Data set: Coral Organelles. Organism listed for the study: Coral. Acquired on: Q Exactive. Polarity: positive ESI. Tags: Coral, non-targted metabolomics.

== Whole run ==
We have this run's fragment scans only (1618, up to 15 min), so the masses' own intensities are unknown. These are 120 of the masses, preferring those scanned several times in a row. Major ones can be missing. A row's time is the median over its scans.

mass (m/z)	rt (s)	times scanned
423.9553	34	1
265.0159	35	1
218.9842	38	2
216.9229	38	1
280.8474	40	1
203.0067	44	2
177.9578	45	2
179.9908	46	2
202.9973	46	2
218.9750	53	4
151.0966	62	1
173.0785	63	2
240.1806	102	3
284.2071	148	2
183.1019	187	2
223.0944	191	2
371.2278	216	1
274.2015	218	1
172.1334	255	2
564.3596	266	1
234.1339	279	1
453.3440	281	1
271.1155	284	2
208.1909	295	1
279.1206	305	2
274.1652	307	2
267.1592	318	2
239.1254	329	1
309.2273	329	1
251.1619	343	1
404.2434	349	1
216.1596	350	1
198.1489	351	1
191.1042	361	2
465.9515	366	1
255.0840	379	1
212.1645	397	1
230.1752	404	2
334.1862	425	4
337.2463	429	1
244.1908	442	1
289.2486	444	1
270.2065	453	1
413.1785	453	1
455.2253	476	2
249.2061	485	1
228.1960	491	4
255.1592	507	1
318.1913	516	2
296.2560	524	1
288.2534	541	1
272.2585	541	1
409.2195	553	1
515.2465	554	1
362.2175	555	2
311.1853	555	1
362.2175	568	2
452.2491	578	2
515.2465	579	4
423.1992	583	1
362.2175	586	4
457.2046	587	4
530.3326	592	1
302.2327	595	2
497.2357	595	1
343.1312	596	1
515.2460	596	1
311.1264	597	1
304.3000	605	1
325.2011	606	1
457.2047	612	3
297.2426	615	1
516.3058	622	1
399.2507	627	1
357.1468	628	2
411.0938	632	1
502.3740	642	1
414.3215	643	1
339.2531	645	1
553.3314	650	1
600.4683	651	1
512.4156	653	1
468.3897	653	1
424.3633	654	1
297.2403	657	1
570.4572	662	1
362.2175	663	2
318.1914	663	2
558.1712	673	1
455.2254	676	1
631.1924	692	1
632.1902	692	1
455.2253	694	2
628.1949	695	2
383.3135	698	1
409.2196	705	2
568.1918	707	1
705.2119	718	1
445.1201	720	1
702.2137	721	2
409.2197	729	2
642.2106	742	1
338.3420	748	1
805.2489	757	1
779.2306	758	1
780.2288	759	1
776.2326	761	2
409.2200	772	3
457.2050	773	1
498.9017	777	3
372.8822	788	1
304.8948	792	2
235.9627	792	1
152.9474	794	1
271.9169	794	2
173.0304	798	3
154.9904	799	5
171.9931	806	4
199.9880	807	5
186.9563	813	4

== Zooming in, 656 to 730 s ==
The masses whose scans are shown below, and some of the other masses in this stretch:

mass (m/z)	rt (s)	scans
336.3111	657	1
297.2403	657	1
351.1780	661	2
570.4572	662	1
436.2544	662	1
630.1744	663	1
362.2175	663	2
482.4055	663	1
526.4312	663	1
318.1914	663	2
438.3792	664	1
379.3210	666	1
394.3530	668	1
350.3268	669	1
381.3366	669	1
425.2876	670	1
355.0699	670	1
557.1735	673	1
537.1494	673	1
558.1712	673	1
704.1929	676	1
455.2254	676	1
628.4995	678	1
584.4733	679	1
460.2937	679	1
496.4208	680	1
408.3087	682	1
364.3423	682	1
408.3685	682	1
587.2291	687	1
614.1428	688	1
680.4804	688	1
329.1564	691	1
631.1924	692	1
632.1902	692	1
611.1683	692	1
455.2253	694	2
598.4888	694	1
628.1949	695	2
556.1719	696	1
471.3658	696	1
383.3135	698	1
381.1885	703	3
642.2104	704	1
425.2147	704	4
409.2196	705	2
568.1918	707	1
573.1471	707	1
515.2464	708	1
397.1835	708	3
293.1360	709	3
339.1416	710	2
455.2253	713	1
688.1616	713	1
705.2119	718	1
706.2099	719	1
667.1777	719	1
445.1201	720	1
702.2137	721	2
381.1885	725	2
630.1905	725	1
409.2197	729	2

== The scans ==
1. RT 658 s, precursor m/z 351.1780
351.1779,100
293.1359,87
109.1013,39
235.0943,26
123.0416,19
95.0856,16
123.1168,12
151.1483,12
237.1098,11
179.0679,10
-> C17H28NaO6+; most likely C17H28O6 as [M+Na]+. No structure assigned. (p = 0.90).
Peak assignments:
95.0856 C7H11+
109.1013 C8H13+
123.1168 C9H15+
151.1483 C11H19+
179.0679 C8H12NaO3+
235.0943 C11H16NaO4+
237.1098 C11H18NaO4+
293.1359 C14H22NaO5+ (C3H6O lost)
351.1779 precursor

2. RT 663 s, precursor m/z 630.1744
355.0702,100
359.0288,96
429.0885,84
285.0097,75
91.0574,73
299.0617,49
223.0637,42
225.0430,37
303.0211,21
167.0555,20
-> Reads as siloxane background ion. (p = 0.95)

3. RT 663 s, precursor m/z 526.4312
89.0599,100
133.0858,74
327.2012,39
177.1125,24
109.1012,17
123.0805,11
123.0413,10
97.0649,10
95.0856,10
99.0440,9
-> C27H60NO8+; most likely C27H56O8 as [M+NH4]+. No structure assigned. (p = 0.93).
Possible structures for C27H56O8 [M+NH4]+ (probability):
CCCCCCCCCCCCCOCCOCCOCCOCCOCCOCCOCCO, p=0.19
CCCCCCCCCCCC(C)OCCOCCOCCOCCOCCOCCOCCO (in silico), p=0.10
something else, p=0.71
Peak assignments:
95.0856 C7H11+
97.0649 C6H9O+
99.0440 C5H7O2+
109.1012 C8H13+
327.2012 C14H31O8+

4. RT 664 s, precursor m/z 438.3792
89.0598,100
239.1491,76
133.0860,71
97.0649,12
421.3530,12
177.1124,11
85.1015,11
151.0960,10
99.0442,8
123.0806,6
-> C23H52NO6+; most likely C23H48O6 as [M+NH4]+. No structure assigned. (p = 0.96).
Possible structures for C23H48O6 [M+NH4]+ (probability):
2-[2-[2-[2-(2-tridecoxyethoxy)ethoxy]ethoxy]ethoxy]ethanol, CCCCCCCCCCCCCOCCOCCOCCOCCOCCO, p=0.22
CCCCCCCCCCCC(C)OCCOCCOCCOCCOCCO (in silico), p=0.05
something else, p=0.73
Peak assignments:
85.1015 C6H13+
97.0649 C6H9O+
99.0442 C5H7O2+
151.0960 C6H15O4+
239.1491 C10H23O6+
421.3530 C23H49O6+ (NH3 lost)

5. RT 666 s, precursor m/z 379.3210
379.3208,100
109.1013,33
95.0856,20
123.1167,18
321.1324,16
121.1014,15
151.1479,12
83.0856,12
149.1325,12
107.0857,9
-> Ion formula probably C24H43O3+. (p = 0.82).
Peak assignments:
83.0856 C6H11+
95.0856 C7H11+
107.0857 C8H11+
109.1013 C8H13+
121.1014 C9H13+
123.1167 C9H15+
149.1325 C11H17+
151.1479 C11H19+
379.3208 precursor

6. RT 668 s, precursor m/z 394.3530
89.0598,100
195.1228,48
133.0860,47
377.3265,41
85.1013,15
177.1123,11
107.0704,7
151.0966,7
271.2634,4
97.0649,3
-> C21H48NO5+; most likely C21H44O5 as [M+NH4]+. No structure assigned. (p = 0.94).
Possible structures for C21H44O5 [M+NH4]+ (probability):
2-[2-[2-(2-tridecoxyethoxy)ethoxy]ethoxy]ethanol, CCCCCCCCCCCCCOCCOCCOCCOCCO, p=0.13
2-[2-[2-(2-tridecan-7-yloxyethoxy)ethoxy]ethoxy]ethanol, CCCCCCC(CCCCCC)OCCOCCOCCOCCO, p=0.06
CCCCCCCCCCCC(C)OCCOCCOCCOCCO (in silico), p=0.04
something else, p=0.77
Peak assignments:
85.1013 C6H13+
107.0704 C4H11O3+
151.0966 C6H15O4+
195.1228 C8H19O5+
377.3265 C21H45O5+ (NH3 lost)

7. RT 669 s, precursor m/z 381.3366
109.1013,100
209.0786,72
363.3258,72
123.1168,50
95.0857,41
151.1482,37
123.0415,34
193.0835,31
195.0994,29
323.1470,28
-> The ion is C24H45O3+. (p = 0.98).
Peak assignments:
95.0857 C7H11+
109.1013 C8H13+
123.1168 C9H15+
151.1482 C11H19+
363.3258 C24H43O2+ (H2O lost)

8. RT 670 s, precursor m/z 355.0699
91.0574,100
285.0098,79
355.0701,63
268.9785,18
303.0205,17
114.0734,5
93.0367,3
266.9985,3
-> Reads as siloxane background ion. (p = 0.95)

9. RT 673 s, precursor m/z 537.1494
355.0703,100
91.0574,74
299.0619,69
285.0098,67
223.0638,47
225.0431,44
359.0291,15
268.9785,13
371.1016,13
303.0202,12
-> Reads as siloxane background ion. (p = 0.95)

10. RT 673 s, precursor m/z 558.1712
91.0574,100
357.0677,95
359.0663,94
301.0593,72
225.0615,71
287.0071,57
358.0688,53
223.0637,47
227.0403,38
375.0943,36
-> Unknown.

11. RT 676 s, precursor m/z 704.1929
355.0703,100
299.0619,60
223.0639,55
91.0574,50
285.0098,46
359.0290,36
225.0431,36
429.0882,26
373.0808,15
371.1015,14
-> Reads as siloxane background ion. (p = 0.95)

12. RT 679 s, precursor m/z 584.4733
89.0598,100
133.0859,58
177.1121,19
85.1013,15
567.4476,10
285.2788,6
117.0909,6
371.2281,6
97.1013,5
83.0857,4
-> [M+NH4]+ of C30H62O9; a weak lead is CCCCCCCCCCCCCCOCCOCCOCCOCCOCCOCCOCCOCCO or something close to it. (p = 0.65).
Peak assignments:
83.0857 C6H11+
85.1013 C6H13+
89.0598 C4H9O2+
97.1013 C7H13+
117.0909 C6H13O2+
133.0859 C6H13O3+
177.1121 C8H17O4+
285.2788 C18H37O2+
371.2281 C16H35O9+
567.4476 C30H63O9+ (NH3 lost)

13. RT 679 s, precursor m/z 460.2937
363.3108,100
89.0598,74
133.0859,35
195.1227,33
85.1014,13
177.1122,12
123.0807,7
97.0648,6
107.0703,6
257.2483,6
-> Likely CCCCCCCCCCCCOCCOCCOCCOCCOS(=O)(=O)O or a close isomer (C20H42O8S, [M+NH4]+). (p = 0.74). Likely class: Organic sulfuric acids and derivatives.
Peak assignments:
85.1014 C6H13+
89.0598 C4H9O2+
97.0648 C6H9O+
107.0703 C4H11O3+
133.0859 C6H13O3+
177.1122 C8H17O4+
195.1227 C8H19O5+
257.2483 C16H33O2+
363.3108 C20H43O5+ (H3NO3S lost)

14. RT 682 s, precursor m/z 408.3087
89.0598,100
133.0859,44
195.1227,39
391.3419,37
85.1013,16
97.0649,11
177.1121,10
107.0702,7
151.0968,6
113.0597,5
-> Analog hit: 3-hydroxyheptadecanoyl alanine | CCCCCCCCCCCCCCC(O)CC(=O)NC(C)C(=O)O | [M+Na]+ | delta +28.0313 | +C2H4. Ion C22H43NNaO4+, neutral C22H43NO4. The link is tentative.
Peak assignments:
85.1013 C6H13+
107.0702 C4H11O3+
151.0968 C6H15O4+

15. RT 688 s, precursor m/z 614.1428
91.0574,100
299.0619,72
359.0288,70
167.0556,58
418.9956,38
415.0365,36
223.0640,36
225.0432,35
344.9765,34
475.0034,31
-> Reads as siloxane background ion. (p = 0.95)

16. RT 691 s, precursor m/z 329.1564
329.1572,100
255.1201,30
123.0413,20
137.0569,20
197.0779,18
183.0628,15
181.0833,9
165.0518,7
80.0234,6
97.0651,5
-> C14H26NaO7+; most likely C14H26O7 as [M+Na]+. No structure assigned. (p = 0.81).
Peak assignments:
97.0651 C6H9O+
137.0569 C6H10NaO2+
165.0518 C7H10NaO3+
181.0833 C8H14NaO3+
183.0628 C7H12NaO4+
197.0779 C8H14NaO4+
255.1201 C11H20NaO5+ (C3H6O2 lost)
329.1572 precursor

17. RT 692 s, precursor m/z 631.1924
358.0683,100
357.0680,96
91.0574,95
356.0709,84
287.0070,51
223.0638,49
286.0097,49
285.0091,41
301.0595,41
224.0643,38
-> Unassigned.

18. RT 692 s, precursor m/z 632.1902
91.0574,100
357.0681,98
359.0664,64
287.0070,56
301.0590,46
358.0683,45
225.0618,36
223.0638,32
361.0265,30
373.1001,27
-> Not annotated.

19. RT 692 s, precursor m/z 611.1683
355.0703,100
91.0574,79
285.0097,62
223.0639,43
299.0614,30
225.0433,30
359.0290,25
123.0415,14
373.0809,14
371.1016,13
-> Reads as siloxane background ion. (p = 0.95)

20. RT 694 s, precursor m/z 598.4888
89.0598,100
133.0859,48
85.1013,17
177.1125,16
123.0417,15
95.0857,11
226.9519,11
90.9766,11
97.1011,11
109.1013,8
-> [M+NH4]+ of C31H64O9; a weak lead is CCCCCCCCCCCCCCCOCCOCCOCCOCCOCCOCCOCCOCCO or something close to it. (p = 0.63).
Peak assignments:
85.1013 C6H13+
95.0857 C7H11+
97.1011 C7H13+
109.1013 C8H13+

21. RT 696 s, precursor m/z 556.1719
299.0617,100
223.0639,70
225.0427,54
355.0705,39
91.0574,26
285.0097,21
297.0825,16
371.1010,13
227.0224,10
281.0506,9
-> Reads as siloxane background ion. (p = 0.95)

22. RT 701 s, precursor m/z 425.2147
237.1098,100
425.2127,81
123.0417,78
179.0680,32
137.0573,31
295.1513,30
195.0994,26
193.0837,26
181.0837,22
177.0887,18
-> C20H34NaO8+; most likely C20H34O8 as [M+Na]+. No structure assigned. (p = 0.93).
Peak assignments:
137.0573 C6H10NaO2+
177.0887 C9H14NaO2+
179.0680 C8H12NaO3+
181.0837 C8H14NaO3+
193.0837 C9H14NaO3+
195.0994 C9H16NaO3+
237.1098 C11H18NaO4+
295.1513 C14H24NaO5+
425.2127 precursor

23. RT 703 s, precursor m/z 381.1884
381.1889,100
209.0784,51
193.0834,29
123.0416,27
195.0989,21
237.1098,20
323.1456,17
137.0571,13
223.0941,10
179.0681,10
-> C18H30NaO7+; most likely C18H30O7 as [M+Na]+. No structure assigned. (p = 0.96).
Peak assignments:
137.0571 C6H10NaO2+
179.0681 C8H12NaO3+
193.0834 C9H14NaO3+
195.0989 C9H16NaO3+
209.0784 C9H14NaO4+
223.0941 C10H16NaO4+
237.1098 C11H18NaO4+
381.1889 precursor

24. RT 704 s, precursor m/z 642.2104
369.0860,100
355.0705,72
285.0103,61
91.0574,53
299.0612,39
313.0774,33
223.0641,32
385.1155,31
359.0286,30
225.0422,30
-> Reads as siloxane background ion. (p = 0.95)

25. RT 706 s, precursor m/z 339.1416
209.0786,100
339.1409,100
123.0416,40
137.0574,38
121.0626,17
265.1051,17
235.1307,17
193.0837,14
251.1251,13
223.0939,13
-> C15H24NaO7+; most likely C15H24O7 as [M+Na]+. No structure assigned. (p = 0.90).
Peak assignments:
121.0626 C6H10NaO+
137.0574 C6H10NaO2+
193.0837 C9H14NaO3+
209.0786 C9H14NaO4+
223.0939 C10H16NaO4+
235.1307 C12H20NaO3+
251.1251 C12H20NaO4+ (C3H4O3 lost)
265.1051 C12H18NaO5+ (C3H6O2 lost)
339.1409 precursor

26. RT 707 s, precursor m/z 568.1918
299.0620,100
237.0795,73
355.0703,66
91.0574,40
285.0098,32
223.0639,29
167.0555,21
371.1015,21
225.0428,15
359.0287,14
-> Reads as siloxane background ion. (p = 0.95)

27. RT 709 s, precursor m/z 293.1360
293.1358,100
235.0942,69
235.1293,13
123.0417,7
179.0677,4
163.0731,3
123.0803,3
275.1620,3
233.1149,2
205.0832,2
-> C14H22NaO5+; most likely C14H22O5 as [M+Na]+. No structure assigned. (p = 0.98).
Peak assignments:
163.0731 C8H12NaO2+
179.0677 C8H12NaO3+
235.0942 C11H16NaO4+ (C3H6O lost)
293.1358 precursor

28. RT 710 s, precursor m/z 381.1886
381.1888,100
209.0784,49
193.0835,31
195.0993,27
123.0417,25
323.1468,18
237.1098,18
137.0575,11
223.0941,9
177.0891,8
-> C18H30NaO7+; most likely C18H30O7 as [M+Na]+. No structure assigned. (p = 0.96).
Peak assignments:
137.0575 C6H10NaO2+
177.0891 C9H14NaO2+
193.0835 C9H14NaO3+
195.0993 C9H16NaO3+
209.0784 C9H14NaO4+
223.0941 C10H16NaO4+
237.1098 C11H18NaO4+
323.1468 C15H24NaO6+ (C3H6O lost)
381.1888 precursor

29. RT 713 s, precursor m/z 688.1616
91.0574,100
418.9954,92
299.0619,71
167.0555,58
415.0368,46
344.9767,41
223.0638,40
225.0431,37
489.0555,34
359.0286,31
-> Reads as siloxane background ion. (p = 0.95)

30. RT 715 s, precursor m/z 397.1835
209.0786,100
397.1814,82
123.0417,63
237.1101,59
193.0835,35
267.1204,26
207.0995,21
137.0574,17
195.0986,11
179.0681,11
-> C18H30NaO8+; most likely C18H30O8 as [M+Na]+. No structure assigned. (p = 0.91).
Peak assignments:
137.0574 C6H10NaO2+
179.0681 C8H12NaO3+
193.0835 C9H14NaO3+
195.0986 C9H16NaO3+
207.0995 C10H16NaO3+
209.0786 C9H14NaO4+
237.1101 C11H18NaO4+
267.1204 C12H20NaO5+
397.1814 precursor

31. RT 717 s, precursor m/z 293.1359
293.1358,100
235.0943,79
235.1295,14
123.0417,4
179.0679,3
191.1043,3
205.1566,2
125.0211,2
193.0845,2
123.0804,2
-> C14H22NaO5+; most likely C14H22O5 as [M+Na]+. No structure assigned. (p = 0.97).
Peak assignments:
179.0679 C8H12NaO3+
191.1043 C10H16NaO2+
235.0943 C11H16NaO4+ (C3H6O lost)
293.1358 precursor

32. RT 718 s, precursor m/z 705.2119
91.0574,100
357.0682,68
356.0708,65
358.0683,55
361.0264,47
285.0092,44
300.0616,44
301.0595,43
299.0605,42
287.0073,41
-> Unknown.

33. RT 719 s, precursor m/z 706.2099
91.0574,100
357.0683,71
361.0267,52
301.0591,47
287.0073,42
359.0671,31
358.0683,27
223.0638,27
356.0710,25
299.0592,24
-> No annotation.

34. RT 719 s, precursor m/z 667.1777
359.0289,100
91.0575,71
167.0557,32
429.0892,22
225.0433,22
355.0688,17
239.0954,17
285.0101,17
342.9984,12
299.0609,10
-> Reads as siloxane background ion. (p = 0.95)

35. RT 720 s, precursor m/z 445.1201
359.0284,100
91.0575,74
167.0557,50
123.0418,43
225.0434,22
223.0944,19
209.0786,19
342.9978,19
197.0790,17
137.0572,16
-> Reads as siloxane background ion. (p = 0.58)

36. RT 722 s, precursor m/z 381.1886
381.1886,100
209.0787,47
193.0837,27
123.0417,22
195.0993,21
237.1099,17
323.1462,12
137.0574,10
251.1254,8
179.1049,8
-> C18H30NaO7+; most likely C18H30O7 as [M+Na]+. No structure assigned. (p = 0.96).
Peak assignments:
137.0574 C6H10NaO2+
179.1049 C9H16NaO2+
193.0837 C9H14NaO3+
195.0993 C9H16NaO3+
209.0787 C9H14NaO4+
237.1099 C11H18NaO4+
251.1254 C12H20NaO4+
323.1462 C15H24NaO6+ (C3H6O lost)
381.1886 precursor

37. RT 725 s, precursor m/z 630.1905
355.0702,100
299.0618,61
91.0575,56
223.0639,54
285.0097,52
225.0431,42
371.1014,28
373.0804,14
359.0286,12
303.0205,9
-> Reads as siloxane background ion. (p = 0.95)

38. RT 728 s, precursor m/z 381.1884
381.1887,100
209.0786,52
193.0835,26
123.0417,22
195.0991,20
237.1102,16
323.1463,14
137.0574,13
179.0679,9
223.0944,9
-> C18H30NaO7+; most likely C18H30O7 as [M+Na]+. No structure assigned. (p = 0.96).
Peak assignments:
137.0574 C6H10NaO2+
179.0679 C8H12NaO3+
193.0835 C9H14NaO3+
195.0991 C9H16NaO3+
209.0786 C9H14NaO4+
223.0944 C10H16NaO4+
237.1102 C11H18NaO4+
323.1463 C15H24NaO6+ (C3H6O lost)
381.1887 precursor

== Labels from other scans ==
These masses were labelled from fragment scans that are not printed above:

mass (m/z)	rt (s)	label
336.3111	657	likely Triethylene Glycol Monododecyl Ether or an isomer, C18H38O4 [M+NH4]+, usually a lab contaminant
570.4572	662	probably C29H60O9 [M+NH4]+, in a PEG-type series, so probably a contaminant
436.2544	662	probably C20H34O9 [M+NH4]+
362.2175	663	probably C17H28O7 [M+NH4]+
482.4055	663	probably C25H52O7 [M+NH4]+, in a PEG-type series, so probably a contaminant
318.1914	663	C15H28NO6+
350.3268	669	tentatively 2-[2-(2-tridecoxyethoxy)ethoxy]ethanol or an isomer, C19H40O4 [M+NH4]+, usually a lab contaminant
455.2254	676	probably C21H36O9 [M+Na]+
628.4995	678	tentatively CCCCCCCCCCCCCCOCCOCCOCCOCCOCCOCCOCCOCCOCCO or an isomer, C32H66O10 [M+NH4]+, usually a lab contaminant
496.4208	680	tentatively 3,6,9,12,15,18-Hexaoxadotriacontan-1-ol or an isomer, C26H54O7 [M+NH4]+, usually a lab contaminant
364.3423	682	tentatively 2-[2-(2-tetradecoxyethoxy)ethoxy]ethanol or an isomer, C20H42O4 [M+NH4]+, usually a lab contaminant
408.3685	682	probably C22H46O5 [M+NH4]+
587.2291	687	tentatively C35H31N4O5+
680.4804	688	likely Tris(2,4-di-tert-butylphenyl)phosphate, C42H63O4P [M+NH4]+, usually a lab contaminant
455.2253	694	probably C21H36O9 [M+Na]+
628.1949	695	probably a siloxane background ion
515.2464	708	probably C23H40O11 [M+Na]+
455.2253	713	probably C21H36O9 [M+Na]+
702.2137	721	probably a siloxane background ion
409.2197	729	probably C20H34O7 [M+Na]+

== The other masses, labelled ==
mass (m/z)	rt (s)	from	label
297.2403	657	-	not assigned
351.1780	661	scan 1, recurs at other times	probably C17H28O6 [M+Na]+ (perhaps background, or a peak's tail)
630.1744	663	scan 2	probably a siloxane background ion
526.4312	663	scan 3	probably C27H56O8 [M+NH4]+, in a PEG-type series, so probably a contaminant
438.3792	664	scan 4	probably C23H48O6 [M+NH4]+, in a PEG-type series, so probably a contaminant
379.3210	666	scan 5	tentatively C24H43O3+
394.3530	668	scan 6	probably C21H44O5 [M+NH4]+, in a PEG-type series, so probably a contaminant
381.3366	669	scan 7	C24H45O3+
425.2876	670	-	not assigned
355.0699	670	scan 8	probably a siloxane background ion
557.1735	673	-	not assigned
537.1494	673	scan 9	probably a siloxane background ion
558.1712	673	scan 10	not assigned
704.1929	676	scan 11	probably a siloxane background ion
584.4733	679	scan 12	tentatively CCCCCCCCCCCCCCOCCOCCOCCOCCOCCOCCOCCOCCO or an isomer, C30H62O9 [M+NH4]+, usually a lab contaminant
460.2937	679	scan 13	likely CCCCCCCCCCCCOCCOCCOCCOCCOS(=O)(=O)O or an isomer, C20H42O8S [M+NH4]+, usually a lab contaminant
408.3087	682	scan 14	probably C22H43NO4 [M+Na]+
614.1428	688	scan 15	probably a siloxane background ion
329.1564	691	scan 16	probably C14H26O7 [M+Na]+
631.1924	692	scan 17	not assigned
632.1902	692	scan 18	not assigned
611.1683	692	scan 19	probably a siloxane background ion
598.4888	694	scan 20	tentatively CCCCCCCCCCCCCCCOCCOCCOCCOCCOCCOCCOCCOCCO or an isomer, C31H64O9 [M+NH4]+, usually a lab contaminant
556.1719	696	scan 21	probably a siloxane background ion
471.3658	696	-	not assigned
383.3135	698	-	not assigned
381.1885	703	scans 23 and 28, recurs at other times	probably C18H30O7 [M+Na]+ (perhaps background, or a peak's tail)
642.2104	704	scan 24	probably a siloxane background ion
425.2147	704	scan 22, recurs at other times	probably C20H34O8 [M+Na]+ (perhaps background, or a peak's tail)
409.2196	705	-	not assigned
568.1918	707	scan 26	probably a siloxane background ion
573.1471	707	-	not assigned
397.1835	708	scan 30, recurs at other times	probably C18H30O8 [M+Na]+ (perhaps background, or a peak's tail)
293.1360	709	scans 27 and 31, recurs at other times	probably C14H22O5 [M+Na]+ (perhaps background, or a peak's tail)
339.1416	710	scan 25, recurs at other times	probably C15H24O7 [M+Na]+ (perhaps background, or a peak's tail)
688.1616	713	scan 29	probably a siloxane background ion
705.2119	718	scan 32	not assigned
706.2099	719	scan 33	not assigned
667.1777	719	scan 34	probably a siloxane background ion
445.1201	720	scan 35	probably a siloxane background ion
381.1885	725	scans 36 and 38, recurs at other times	probably C18H30O7 [M+Na]+ (perhaps background, or a peak's tail)
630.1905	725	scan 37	probably a siloxane background ion